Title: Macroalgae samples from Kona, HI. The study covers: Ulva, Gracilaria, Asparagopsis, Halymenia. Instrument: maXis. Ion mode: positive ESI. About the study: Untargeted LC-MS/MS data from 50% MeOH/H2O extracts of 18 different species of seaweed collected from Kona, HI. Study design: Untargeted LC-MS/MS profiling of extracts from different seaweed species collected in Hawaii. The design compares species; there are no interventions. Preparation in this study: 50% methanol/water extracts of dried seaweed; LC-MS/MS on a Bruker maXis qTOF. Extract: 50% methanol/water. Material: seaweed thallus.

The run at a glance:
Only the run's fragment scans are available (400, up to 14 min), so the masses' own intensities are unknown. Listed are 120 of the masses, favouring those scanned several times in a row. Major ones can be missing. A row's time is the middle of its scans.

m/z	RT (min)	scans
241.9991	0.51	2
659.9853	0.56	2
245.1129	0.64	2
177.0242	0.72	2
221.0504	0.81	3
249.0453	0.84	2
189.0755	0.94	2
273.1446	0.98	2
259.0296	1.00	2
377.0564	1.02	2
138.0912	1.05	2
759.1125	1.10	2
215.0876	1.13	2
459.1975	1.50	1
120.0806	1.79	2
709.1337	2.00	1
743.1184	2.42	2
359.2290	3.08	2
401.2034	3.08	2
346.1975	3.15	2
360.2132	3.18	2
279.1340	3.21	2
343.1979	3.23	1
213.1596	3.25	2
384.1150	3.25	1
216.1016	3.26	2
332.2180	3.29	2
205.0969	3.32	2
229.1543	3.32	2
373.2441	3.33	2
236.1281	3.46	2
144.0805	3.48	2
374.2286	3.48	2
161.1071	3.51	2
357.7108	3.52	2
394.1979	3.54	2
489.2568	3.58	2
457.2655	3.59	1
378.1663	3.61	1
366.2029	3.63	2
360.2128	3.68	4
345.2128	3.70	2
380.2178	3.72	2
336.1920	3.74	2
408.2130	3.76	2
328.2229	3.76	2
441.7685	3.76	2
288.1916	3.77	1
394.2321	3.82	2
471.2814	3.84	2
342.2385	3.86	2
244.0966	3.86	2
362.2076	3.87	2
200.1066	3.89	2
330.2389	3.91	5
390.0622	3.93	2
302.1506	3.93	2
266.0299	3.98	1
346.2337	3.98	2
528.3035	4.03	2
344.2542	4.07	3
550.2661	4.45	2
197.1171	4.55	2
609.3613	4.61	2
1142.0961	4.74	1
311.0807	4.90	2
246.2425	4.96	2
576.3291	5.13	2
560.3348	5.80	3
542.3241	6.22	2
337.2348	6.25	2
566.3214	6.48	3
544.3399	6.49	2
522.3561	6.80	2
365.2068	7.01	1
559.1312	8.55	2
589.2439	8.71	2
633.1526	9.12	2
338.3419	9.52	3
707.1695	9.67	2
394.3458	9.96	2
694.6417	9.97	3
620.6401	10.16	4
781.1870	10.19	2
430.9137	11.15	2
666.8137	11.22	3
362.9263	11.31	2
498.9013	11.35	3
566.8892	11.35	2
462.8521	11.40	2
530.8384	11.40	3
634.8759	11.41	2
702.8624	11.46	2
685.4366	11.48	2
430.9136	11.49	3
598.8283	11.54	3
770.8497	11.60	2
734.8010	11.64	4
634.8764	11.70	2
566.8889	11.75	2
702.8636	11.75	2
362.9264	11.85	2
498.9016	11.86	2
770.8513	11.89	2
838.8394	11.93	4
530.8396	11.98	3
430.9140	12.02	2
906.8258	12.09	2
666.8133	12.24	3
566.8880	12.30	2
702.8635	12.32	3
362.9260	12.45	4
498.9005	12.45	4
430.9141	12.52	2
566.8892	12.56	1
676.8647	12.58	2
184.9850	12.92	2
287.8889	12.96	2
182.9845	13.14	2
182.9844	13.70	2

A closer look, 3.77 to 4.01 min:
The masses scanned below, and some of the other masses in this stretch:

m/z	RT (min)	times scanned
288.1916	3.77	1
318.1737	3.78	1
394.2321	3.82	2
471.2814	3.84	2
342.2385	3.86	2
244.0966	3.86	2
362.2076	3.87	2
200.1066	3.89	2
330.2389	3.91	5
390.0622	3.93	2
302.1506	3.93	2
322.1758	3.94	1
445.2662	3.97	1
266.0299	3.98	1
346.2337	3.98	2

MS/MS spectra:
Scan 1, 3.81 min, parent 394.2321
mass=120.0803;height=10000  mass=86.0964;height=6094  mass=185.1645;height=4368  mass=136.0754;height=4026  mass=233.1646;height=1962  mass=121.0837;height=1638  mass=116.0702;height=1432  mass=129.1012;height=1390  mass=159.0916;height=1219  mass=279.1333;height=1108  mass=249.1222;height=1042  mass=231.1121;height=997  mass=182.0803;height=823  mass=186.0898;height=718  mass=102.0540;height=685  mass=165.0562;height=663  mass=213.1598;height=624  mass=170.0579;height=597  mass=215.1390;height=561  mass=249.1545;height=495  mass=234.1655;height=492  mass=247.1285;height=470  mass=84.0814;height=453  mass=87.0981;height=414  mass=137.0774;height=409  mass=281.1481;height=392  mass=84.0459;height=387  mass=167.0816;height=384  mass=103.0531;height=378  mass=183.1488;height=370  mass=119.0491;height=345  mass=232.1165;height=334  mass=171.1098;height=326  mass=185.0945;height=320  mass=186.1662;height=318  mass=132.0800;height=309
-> [M+H]+ of C20H31N3O5; a weak lead is Leu-Val-Tyr, CC(C)CC(N)C(=O)NC(C(=O)NC(Cc1ccc(O)cc1)C(=O)O)C(C)C or something close to it.
Annotated peaks:
- 279.1333 C14H19N2O4+
- 249.1222 C13H17N2O3+
- 247.1285 C10H19N2O5+
- 233.1646 C14H21N2O+
- 231.1121 C13H15N2O2+
- 215.1390 C10H19N2O3+
- 213.1598 C11H21N2O2+
- 185.1645 C10H21N2O+
- 182.0803 C9H12NO3+
- 159.0916 C10H11N2+
- 136.0754 C8H10NO+
- 129.1012 C6H13N2O+
- 120.0803 C8H10N+
- 116.0702 C5H10NO2+
- 102.0540 C4H8NO2+
- 86.0964 C5H12N+
- 84.0814 C5H10N+

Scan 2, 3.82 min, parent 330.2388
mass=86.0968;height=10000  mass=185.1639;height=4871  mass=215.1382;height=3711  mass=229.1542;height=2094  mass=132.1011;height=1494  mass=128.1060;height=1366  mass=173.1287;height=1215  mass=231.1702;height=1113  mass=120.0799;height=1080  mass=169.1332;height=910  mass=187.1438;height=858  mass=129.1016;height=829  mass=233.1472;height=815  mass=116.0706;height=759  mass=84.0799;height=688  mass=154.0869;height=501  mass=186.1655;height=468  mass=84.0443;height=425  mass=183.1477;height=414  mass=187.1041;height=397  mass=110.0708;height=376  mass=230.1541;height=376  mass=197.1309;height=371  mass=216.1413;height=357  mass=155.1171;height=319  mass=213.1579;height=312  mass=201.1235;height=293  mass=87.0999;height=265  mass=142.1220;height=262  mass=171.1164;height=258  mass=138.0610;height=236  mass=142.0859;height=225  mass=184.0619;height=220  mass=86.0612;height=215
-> Likely formula C16H31N3O4 ([M+H]+, ion C16H32N3O4+).
Annotated peaks:
- 231.1702 C11H23N2O3+ loss of C5H9NO
- 229.1542 C11H21N2O3+
- 215.1382 C10H19N2O3+
- 187.1438 C9H19N2O2+
- 185.1639 C10H21N2O+
- 173.1287 C8H17N2O2+
- 169.1332 C9H17N2O+
- 154.0869 C8H12NO2+
- 132.1011 C6H14NO2+
- 129.1016 C6H13N2O+
- 128.1060 C7H14NO+
- 120.0799 C8H10N+
- 116.0706 C5H10NO2+
- 86.0968 C5H12N+
- 84.0799 C5H10N+
- 84.0443 C4H6NO+
Candidates for C16H31N3O4 [M+H]+, with the chance of each:
- Leu-Val-Val, CC(C)CC(N)C(=O)NC(C(=O)NC(C(=O)O)C(C)C)C(C)C 0.10
- Ile-Val-Val, CCC(C)C(N)C(=O)NC(C(=O)NC(C(=O)O)C(C)C)C(C)C 0.09
- Val-Leu-Val, CC(C)CC(NC(=O)C(N)C(C)C)C(=O)NC(C(=O)O)C(C)C 0.06
- Val-Ile-Val, CCC(C)C(NC(=O)C(N)C(C)C)C(=O)NC(C(=O)O)C(C)C 0.05
- none of these 0.70

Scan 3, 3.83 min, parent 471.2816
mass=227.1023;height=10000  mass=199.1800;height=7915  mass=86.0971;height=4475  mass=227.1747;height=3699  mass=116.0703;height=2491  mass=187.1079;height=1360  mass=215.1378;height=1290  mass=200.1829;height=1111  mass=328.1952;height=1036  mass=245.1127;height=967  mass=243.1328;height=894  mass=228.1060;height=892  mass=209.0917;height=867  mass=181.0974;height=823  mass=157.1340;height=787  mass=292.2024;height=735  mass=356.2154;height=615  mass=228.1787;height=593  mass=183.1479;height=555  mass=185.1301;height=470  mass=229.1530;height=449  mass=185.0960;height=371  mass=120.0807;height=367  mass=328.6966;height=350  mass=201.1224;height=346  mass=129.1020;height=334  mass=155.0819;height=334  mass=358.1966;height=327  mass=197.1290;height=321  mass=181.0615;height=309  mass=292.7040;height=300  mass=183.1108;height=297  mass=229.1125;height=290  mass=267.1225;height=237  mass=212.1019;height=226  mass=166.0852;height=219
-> Likely formula C22H38N4O7 ([M+H]+, ion C22H39N4O7+).
Annotated peaks:
- 292.2024 C16H26N3O2+
- 245.1127 C10H17N2O5+
- 227.1747 C12H23N2O2+
- 227.1023 C10H15N2O4+
- 209.0917 C10H13N2O3+
- 199.1800 C11H23N2O+
- 187.1079 C8H15N2O3+
- 181.0974 C9H13N2O2+
- 157.1340 C8H17N2O+
- 116.0703 C5H10NO2+
- 86.0971 C5H12N+

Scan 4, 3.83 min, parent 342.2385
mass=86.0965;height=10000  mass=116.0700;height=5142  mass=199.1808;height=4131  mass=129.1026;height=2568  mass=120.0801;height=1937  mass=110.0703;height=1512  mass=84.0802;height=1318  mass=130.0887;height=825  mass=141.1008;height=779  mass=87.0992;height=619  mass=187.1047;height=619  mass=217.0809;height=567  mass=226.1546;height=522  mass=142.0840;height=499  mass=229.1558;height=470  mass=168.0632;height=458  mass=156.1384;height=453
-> [M+H]+ of C17H31N3O4; a weak lead is Ile-Ile-Pro, CCC(C)C(N)C(=O)NC(C(=O)N1CCCC1C(=O)O)C(C)CC or something close to it. Class: Carboxylic acids and derivatives.
Annotated peaks:
- 226.1546 C11H20N3O2+
- 199.1808 C11H23N2O+
- 156.1384 C9H18NO+
- 129.1026 C6H13N2O+
- 120.0801 C8H10N+
- 116.0700 C5H10NO2+
- 110.0703 C5H8N3+
- 86.0965 C5H12N+
- 84.0802 C5H10N+
Candidates for C17H31N3O4 [M+H]+, with the chance of each:
- Ile-Ile-Pro, CCC(C)C(N)C(=O)NC(C(=O)N1CCCC1C(=O)O)C(C)CC 0.23
- Ile-Leu-Pro, CCC(C)C(N)C(=O)NC(CC(C)C)C(=O)N1CCCC1C(=O)O 0.08
- Leu-Ile-Pro, CCC(C)C(NC(=O)C(N)CC(C)C)C(=O)N1CCCC1C(=O)O 0.05
- Leu-Leu-Pro, CC(C)CC(N)C(=O)NC(CC(C)C)C(=O)N1CCCC1C(=O)O 0.05
- none of these 0.59

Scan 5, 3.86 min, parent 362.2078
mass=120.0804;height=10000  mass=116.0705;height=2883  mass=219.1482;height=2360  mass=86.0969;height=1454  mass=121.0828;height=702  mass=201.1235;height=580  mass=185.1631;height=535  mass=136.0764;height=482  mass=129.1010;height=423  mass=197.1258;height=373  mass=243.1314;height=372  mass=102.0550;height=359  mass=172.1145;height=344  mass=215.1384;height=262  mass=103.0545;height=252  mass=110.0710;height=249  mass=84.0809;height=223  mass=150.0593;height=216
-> [M+H]+ of C19H27N3O4; a weak lead is Phe-Val-Pro, CC(C)C(NC(=O)C(N)Cc1ccccc1)C(=O)N1CCCC1C(=O)O or something close to it.
Annotated peaks:
- 219.1482 C13H19N2O+
- 201.1235 C9H17N2O3+
- 136.0764 C8H10NO+
- 120.0804 C8H10N+
- 116.0705 C5H10NO2+
- 86.0969 C5H12N+
Candidates for C19H27N3O4 [M+H]+, with the chance of each:
- Phe-Val-Pro, CC(C)C(NC(=O)C(N)Cc1ccccc1)C(=O)N1CCCC1C(=O)O 0.09
- Val-Phe-Pro, CC(C)C(N)C(=O)NC(Cc1ccccc1)C(=O)N1CCCC1C(=O)O 0.07
- none of these 0.84

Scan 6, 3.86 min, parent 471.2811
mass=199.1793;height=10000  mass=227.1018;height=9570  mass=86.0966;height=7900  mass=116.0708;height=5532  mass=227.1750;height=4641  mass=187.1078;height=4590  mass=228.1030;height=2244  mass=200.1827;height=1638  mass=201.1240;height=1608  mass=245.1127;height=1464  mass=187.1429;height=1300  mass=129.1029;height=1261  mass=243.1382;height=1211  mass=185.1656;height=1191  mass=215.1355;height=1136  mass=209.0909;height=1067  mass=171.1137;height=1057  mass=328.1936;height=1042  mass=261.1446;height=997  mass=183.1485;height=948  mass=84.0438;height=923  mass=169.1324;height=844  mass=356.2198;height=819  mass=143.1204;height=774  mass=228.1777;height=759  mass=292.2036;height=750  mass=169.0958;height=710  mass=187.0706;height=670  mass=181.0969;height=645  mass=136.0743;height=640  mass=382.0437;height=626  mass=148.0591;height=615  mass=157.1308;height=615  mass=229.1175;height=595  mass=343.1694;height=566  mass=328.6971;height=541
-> Likely formula C22H38N4O7 ([M+H]+, ion C22H39N4O7+).
Annotated peaks:
- 261.1446 C11H21N2O5+
- 245.1127 C10H17N2O5+
- 243.1382 C16H19O2+
- 229.1175 C10H17N2O4+
- 227.1750 C12H23N2O2+
- 227.1018 C10H15N2O4+
- 201.1240 C9H17N2O3+
- 187.1078 C8H15N2O3+
- 187.0706 C7H11N2O4+
- 185.1656 C10H21N2O+
- 183.1485 C10H19N2O+
- 181.0969 C9H13N2O2+
- 171.1137 C8H15N2O2+
- 129.1029 C6H13N2O+
- 116.0708 C5H10NO2+
- 86.0966 C5H12N+
- 84.0438 C4H6NO+

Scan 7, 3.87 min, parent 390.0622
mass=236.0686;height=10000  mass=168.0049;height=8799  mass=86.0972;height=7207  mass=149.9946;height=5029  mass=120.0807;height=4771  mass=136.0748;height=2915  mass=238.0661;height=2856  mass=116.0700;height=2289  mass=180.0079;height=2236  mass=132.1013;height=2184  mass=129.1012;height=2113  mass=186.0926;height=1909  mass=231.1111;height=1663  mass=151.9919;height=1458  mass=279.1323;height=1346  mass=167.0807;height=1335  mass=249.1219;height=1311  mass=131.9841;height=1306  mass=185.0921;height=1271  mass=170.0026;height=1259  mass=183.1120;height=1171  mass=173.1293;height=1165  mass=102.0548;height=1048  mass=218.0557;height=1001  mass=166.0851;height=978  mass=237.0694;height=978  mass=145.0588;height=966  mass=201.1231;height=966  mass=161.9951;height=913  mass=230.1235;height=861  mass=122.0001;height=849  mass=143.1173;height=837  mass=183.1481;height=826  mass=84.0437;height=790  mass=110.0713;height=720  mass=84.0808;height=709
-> Fragments with one fitting formula: 120.0807 C8H10N+, 116.0700 C5H10NO2+, 110.0713 C5H8N3+, 102.0548 C4H8NO2+, 84.0808 C5H10N+, 84.0437 C4H6NO+. Often a marker: 120.0807 (phenylalanine immonium); isomers are possible.

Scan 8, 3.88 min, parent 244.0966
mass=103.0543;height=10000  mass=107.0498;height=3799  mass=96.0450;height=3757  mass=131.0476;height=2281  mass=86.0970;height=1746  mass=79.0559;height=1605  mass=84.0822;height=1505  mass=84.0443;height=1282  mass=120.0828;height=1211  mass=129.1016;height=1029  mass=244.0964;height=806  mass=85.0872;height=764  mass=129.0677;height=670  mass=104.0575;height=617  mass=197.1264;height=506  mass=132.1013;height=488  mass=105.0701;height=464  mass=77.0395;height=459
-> Composition C14H14NO3+; not identified further.
Annotated peaks:
- 244.0964 precursor
- 107.0498 C7H7O+
- 105.0701 C8H9+
- 103.0543 C8H7+
- 96.0450 C5H6NO+
- 84.0443 C4H6NO+
- 77.0395 C6H5+

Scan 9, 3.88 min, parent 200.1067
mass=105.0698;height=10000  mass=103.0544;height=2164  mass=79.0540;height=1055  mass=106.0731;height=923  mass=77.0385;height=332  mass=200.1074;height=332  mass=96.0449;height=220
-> Composition C13H14NO+; not identified further.
Annotated peaks:
- 200.1074 precursor
- 105.0698 C8H9+ loss of C5H5NO
- 103.0544 C8H7+ loss of C5H7NO
- 79.0540 C6H7+

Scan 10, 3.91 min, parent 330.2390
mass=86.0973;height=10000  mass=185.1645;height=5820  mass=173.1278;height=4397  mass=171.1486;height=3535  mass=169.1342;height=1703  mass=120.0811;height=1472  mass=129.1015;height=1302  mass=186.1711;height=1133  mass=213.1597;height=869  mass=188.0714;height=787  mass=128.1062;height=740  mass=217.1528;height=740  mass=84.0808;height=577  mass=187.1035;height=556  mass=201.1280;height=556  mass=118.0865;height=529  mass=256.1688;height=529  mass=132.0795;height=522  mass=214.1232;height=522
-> Likely formula C16H31N3O4 ([M+H]+, ion C16H32N3O4+).
Annotated peaks:
- 213.1597 C11H21N2O2+
- 201.1280 C14H17O+
- 185.1645 C10H21N2O+
- 173.1278 C8H17N2O2+
- 171.1486 C9H19N2O+
- 169.1342 C9H17N2O+
- 129.1015 C6H13N2O+
- 128.1062 C7H14NO+
- 120.0811 C8H10N+
- 118.0865 C5H12NO2+
- 86.0973 C5H12N+
- 84.0808 C5H10N+

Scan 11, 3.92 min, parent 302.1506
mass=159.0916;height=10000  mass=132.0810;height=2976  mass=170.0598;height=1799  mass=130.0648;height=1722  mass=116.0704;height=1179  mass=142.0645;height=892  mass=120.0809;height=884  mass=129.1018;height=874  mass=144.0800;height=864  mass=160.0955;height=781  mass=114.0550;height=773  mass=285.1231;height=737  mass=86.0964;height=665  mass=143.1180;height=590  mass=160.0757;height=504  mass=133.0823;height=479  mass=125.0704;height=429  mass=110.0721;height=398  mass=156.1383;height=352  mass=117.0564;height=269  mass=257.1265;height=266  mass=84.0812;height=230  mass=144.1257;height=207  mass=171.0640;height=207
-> [M+H]+ of C16H19N3O3. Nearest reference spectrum trp-pro, NC(Cc1c[nH]c2ccccc12)C(=O)N1CCCC1C(=O)O; the fit is partial, so an isomer is as likely.
Annotated peaks:
- 285.1231 C16H17N2O3+ loss of NH3
- 170.0598 C11H8NO+
- 159.0916 C10H11N2+
- 144.0800 C10H10N+
- 132.0810 C9H10N+

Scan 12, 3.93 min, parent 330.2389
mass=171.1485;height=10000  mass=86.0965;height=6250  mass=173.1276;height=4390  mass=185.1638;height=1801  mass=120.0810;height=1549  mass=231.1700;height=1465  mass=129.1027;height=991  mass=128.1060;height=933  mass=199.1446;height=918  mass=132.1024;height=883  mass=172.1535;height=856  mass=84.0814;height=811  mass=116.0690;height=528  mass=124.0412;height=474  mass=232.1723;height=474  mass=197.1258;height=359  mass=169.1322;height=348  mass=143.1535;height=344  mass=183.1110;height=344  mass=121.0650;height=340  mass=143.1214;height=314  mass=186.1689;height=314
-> Likely formula C16H31N3O4 ([M+H]+, ion C16H32N3O4+).
Annotated peaks:
- 231.1700 C11H23N2O3+ loss of C5H9NO
- 199.1446 C10H19N2O2+
- 185.1638 C10H21N2O+
- 173.1276 C8H17N2O2+
- 171.1485 C9H19N2O+
- 132.1024 C6H14NO2+
- 129.1027 C6H13N2O+
- 128.1060 C7H14NO+
- 120.0810 C8H10N+
- 86.0965 C5H12N+
- 84.0814 C5H10N+
Candidates for C16H31N3O4 [M+H]+, with the chance of each:
- Val-Val-Ile, CCC(C)C(NC(=O)C(NC(=O)C(N)C(C)C)C(C)C)C(=O)O 0.24
- Val-Val-Leu, CC(C)CC(NC(=O)C(NC(=O)C(N)C(C)C)C(C)C)C(=O)O 0.16
- none of these 0.60

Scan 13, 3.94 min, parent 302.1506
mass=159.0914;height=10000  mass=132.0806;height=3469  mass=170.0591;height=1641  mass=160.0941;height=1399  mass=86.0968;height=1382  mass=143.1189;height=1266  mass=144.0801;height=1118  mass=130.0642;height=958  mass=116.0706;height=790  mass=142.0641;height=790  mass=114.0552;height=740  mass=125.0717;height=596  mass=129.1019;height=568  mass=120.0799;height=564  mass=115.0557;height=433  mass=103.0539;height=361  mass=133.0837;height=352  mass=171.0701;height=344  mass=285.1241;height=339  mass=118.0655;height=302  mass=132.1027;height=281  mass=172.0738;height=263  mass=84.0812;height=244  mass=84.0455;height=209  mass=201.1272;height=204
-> [M+H]+ of C16H19N3O3; probably trp-pro, NC(Cc1c[nH]c2ccccc12)C(=O)N1CCCC1C(=O)O or a near isomer.
Annotated peaks:
- 170.0591 C11H8NO+
- 159.0914 C10H11N2+
- 144.0801 C10H10N+
- 142.0641 C10H8N+
- 132.0806 C9H10N+
- 130.0642 C9H8N+
- 129.1019 C6H13N2O+
- 125.0717 C6H9N2O+
- 120.0799 C8H10N+
- 116.0706 C5H10NO2+
- 114.0552 C5H8NO2+
- 86.0968 C5H12N+

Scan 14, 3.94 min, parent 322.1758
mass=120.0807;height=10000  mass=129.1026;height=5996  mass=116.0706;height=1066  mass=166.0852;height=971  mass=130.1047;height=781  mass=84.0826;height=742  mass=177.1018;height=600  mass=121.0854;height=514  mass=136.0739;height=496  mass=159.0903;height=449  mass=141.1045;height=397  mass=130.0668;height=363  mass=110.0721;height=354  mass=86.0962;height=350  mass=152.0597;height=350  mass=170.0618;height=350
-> Likely formula C16H23N3O4 ([M+H]+, ion C16H24N3O4+).
Annotated peaks:
- 177.1018 C10H13N2O+
- 166.0852 C9H12NO2+
- 129.1026 C6H13N2O+
- 120.0807 C8H10N+
- 116.0706 C5H10NO2+

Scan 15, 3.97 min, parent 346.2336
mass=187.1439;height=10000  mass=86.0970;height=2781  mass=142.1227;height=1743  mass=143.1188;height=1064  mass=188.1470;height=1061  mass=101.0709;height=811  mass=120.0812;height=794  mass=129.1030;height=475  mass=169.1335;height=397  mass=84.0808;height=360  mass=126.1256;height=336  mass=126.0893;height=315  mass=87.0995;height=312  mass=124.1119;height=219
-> Likely formula C16H31N3O5 ([M+H]+, ion C16H32N3O5+).
Annotated peaks:
- 187.1439 C9H19N2O2+
- 142.1227 C8H16NO+
- 129.1030 C6H13N2O+
- 120.0812 C8H10N+
- 101.0709 C4H9N2O+
- 86.0970 C5H12N+
Candidates for C16H31N3O5 [M+H]+, with the chance of each:
- Thr-Ile-Leu, CCC(C)C(NC(=O)C(N)C(C)O)C(=O)NC(CC(C)C)C(=O)O 0.10
- Thr-Ile-Ile, CCC(C)C(NC(=O)C(NC(=O)C(N)C(C)O)C(C)CC)C(=O)O 0.08
- Thr-Leu-Ile, CCC(C)C(NC(=O)C(CC(C)C)NC(=O)C(N)C(C)O)C(=O)O 0.05
- Thr-Leu-Leu, CC(C)CC(NC(=O)C(CC(C)C)NC(=O)C(N)C(C)O)C(=O)O 0.04
- none of these 0.73

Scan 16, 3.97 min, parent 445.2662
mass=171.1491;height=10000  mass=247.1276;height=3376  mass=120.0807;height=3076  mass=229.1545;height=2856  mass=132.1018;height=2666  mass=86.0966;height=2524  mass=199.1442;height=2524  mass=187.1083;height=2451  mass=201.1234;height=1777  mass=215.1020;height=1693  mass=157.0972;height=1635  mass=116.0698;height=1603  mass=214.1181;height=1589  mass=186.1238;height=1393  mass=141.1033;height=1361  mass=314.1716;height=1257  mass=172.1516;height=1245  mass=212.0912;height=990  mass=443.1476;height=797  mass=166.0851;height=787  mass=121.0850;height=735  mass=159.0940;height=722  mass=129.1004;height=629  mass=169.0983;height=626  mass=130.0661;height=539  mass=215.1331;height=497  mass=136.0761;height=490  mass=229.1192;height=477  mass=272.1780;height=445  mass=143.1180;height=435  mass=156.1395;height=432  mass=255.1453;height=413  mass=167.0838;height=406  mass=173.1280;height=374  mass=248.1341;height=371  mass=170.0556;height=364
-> Fragments with one fitting formula: 171.1491 C9H19N2O+, 157.0972 C7H13N2O2+, 132.1018 C6H14NO2+, 120.0807 C8H10N+, 86.0966 C5H12N+. Often a marker: 120.0807 (phenylalanine immonium), 86.0966 (leucine or isoleucine immonium); isomers are possible.

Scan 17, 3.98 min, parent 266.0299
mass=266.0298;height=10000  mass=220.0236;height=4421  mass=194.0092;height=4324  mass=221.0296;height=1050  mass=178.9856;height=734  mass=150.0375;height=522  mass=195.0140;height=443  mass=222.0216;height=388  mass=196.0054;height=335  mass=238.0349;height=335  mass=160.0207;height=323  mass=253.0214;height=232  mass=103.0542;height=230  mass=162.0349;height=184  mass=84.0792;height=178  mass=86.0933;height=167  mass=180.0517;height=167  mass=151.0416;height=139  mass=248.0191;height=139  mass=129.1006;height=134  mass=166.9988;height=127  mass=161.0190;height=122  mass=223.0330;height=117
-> Likely formula C12H11NO2S2 ([M+H]+, ion C12H12NO2S2+).

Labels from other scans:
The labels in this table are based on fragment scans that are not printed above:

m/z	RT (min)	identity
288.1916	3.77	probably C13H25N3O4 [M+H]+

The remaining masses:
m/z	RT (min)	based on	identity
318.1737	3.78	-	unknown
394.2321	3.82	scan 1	tentatively Leu-Val-Tyr or an isomer, C20H31N3O5 [M+H]+
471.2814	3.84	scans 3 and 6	probably C22H38N4O7 [M+H]+
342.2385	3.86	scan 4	tentatively Ile-Ile-Pro or an isomer, C17H31N3O4 [M+H]+
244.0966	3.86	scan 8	C14H14NO3+
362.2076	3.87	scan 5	tentatively Phe-Val-Pro or an isomer, C19H27N3O4 [M+H]+
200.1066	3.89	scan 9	C13H14NO+
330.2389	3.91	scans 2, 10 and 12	probably C16H31N3O4 [M+H]+
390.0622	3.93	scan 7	unknown
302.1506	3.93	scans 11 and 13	likely trp-pro or an isomer, C16H19N3O3 [M+H]+
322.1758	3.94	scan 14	probably C16H23N3O4 [M+H]+
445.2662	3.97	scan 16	unknown
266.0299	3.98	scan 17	probably C12H11NO2S2 [M+H]+
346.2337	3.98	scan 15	probably C16H31N3O5 [M+H]+